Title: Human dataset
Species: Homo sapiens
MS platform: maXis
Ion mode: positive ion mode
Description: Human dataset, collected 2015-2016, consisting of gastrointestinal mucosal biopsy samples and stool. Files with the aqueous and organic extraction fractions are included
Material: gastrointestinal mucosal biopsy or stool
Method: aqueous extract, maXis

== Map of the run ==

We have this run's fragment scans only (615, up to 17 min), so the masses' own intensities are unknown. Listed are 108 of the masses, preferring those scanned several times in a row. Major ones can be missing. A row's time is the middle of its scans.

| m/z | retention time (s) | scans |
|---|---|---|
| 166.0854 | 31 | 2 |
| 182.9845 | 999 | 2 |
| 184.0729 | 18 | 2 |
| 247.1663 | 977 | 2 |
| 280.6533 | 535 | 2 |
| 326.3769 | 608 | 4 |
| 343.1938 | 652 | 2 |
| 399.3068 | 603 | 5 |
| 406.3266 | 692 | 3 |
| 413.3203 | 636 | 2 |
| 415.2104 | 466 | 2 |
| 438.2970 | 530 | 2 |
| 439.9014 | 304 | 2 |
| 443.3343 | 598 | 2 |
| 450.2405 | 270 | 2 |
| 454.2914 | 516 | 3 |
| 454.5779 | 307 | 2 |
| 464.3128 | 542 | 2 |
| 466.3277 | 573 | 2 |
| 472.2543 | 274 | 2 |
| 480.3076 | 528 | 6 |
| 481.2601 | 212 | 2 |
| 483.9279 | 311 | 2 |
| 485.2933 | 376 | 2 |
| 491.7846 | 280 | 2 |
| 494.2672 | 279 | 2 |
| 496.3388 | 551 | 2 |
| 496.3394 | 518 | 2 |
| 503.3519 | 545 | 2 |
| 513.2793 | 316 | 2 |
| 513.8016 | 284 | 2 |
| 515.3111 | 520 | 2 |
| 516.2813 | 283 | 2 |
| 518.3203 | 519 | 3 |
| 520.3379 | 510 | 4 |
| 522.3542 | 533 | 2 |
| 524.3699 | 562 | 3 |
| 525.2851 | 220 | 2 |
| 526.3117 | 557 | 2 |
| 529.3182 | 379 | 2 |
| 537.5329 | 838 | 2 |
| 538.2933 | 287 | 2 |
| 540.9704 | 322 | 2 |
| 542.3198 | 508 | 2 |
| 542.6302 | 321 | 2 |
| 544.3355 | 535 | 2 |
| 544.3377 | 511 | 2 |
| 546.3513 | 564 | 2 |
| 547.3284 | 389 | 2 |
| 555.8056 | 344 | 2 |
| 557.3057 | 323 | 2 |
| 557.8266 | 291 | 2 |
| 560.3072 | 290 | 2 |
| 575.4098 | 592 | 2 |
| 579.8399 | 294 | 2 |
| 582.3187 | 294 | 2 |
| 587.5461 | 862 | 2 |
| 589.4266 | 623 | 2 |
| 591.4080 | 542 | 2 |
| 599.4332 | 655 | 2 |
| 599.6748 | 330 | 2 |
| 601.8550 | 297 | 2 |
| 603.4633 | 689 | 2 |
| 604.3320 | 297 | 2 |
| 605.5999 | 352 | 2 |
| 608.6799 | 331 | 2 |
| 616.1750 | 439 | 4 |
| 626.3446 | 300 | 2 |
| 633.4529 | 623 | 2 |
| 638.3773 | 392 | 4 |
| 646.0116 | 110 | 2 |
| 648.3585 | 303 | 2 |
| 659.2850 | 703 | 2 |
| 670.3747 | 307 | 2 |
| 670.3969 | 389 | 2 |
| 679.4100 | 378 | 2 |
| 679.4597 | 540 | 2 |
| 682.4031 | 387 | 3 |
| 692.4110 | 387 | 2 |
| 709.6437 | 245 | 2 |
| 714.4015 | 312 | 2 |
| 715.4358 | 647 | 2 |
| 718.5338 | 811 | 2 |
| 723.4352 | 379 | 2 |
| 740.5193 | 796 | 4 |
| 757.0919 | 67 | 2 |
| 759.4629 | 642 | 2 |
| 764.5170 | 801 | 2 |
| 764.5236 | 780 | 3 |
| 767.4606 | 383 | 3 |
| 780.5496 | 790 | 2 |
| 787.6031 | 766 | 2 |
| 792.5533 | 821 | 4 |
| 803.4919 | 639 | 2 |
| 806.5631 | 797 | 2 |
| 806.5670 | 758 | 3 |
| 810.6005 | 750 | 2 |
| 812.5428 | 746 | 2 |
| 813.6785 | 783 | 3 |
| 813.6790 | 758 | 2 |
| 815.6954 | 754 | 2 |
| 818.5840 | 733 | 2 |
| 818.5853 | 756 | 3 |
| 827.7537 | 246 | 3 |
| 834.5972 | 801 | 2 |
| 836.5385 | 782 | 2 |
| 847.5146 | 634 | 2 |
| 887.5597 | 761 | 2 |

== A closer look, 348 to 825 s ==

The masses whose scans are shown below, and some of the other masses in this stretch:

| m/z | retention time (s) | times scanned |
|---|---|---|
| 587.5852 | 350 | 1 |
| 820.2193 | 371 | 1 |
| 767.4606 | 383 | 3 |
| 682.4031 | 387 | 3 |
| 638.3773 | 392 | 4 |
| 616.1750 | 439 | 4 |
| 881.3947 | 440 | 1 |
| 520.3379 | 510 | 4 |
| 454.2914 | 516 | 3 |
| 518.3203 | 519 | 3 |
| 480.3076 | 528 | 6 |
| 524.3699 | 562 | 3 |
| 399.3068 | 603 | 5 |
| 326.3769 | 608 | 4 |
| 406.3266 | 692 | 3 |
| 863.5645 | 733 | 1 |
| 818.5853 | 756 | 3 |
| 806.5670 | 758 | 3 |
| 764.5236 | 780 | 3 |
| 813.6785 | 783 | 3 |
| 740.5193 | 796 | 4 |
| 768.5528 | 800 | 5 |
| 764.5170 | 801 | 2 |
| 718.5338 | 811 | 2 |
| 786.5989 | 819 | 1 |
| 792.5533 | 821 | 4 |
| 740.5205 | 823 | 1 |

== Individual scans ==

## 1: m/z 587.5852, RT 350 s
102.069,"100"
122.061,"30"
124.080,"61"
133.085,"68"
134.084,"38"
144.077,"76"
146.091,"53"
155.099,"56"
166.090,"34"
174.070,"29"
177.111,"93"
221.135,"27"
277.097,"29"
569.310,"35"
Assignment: Fragments with one fitting formula: 146.091 C5H12N3O2+, 122.061 C7H8NO+.

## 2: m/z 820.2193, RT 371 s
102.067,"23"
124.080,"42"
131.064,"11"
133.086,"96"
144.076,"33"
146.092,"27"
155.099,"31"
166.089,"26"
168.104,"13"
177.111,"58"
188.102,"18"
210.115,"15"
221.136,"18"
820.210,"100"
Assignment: Fragments with one fitting formula: 144.076 C5H10N3O2+.

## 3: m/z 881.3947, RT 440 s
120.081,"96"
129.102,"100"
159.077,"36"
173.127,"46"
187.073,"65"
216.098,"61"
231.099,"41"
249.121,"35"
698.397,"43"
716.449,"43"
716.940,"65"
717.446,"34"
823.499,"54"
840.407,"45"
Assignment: Fragments with one fitting formula: 120.081 C8H10N+. Commonly read as 120.081 (phenylalanine immonium), though other structures fit.

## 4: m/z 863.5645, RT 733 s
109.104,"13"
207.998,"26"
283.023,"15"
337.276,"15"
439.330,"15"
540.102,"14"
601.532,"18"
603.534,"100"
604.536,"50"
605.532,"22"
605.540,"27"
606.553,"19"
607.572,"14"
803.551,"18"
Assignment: Likely the lipid PI 36:2 (C45H83O13P, [M+H]+).
Annotated peaks:
- 603.534: C39H71O4+
- 439.330: C26H48O3P+
- 337.276: C21H37O3+

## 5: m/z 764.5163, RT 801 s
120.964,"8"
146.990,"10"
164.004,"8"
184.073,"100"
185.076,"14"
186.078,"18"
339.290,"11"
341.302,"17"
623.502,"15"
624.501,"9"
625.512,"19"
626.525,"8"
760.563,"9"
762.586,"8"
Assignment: Tentative composition C43H75NO8P+.
Annotated peaks:
- 623.502: C41H67O4+ (loss of C2H8NO4P)
- 341.302: C21H41O3+
- 339.290: C21H39O3+
- 184.073: C5H15NO4P+

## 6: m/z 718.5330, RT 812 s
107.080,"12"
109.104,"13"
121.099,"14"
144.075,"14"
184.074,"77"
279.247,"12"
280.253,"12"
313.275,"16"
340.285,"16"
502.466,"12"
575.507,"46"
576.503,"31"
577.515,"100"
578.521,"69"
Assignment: The ion is C39H77NO8P+. Likely class: Glycerophospholipids.
Annotated peaks:
- 578.521: C33H73NO4P+ (loss of C6H4O4)
- 577.515: C37H69O4+ (loss of C2H8NO4P)
- 575.507: C37H67O4+
- 340.285: C20H38NO3+

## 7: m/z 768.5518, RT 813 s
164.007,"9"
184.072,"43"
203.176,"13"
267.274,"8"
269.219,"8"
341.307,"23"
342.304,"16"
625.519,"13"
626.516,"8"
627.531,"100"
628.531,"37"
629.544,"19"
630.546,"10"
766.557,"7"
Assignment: The ion is C43H79NO8P+. Likely class: Glycerophospholipids.
Annotated peaks:
- 630.546: C40H72NO4+ (loss of C3H7O4P)
- 628.531: C40H70NO4+ (loss of C3H9O4P)
- 627.531: C41H71O4+ (loss of C2H8NO4P)
- 626.516: C40H68NO4+
- 184.072: C5H15NO4P+

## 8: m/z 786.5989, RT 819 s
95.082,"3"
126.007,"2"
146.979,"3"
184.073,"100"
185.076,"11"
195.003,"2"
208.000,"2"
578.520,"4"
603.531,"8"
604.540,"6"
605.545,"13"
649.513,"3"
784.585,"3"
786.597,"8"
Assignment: The ion is C44H85NO8P+. Likely class: Glycerophospholipids.
Annotated peaks:
- 786.597: precursor
- 603.531: C39H71O4+ (loss of C5H14NO4P)
- 184.073: C5H15NO4P+

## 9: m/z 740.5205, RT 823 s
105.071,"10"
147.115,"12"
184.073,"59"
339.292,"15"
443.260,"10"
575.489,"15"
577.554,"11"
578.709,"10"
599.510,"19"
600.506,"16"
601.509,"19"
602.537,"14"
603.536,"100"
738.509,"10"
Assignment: The ion is C41H75NO8P+. Likely class: Glycerophospholipids.
Annotated peaks:
- 603.536: C39H71O4+ (loss of C2H4NO4P)
- 600.506: C35H71NO4P+ (loss of C6H4O4)
- 577.554: C38H73O3+ (loss of C3H2NO5P)
- 184.073: C5H15NO4P+
- 147.115: C11H15+

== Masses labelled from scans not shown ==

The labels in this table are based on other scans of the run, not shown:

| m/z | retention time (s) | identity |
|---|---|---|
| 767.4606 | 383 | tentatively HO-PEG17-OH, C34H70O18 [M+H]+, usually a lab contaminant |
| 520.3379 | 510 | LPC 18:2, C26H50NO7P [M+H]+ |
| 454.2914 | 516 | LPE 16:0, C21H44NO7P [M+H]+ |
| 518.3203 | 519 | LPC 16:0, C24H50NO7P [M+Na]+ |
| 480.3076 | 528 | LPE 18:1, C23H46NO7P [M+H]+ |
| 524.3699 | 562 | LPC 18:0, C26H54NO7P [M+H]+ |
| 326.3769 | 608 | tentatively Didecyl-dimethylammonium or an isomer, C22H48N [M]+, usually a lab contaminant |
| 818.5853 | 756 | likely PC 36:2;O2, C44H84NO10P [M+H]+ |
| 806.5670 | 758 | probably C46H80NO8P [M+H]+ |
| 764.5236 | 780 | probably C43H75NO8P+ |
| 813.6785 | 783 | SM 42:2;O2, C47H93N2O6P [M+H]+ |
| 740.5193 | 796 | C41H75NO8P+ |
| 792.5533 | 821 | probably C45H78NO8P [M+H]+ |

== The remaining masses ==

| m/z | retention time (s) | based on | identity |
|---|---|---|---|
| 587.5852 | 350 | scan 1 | unknown |
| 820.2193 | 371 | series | probably a PEG-type polymer or detergent, in a series 44.026 Da apart in neutral mass |
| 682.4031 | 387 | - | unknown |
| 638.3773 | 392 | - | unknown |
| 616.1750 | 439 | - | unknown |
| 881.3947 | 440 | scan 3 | unknown |
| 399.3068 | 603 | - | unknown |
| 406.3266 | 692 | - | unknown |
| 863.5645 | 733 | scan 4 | likely PI 36:2, C45H83O13P [M+H]+ |
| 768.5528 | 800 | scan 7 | C43H79NO8P+ |
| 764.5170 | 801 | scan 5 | tentatively C43H75NO8P+ |
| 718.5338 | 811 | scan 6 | C39H77NO8P+ |
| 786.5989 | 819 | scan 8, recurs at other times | C44H85NO8P+ (perhaps background, or a peak's tail) |
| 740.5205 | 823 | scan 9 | C41H75NO8P+ |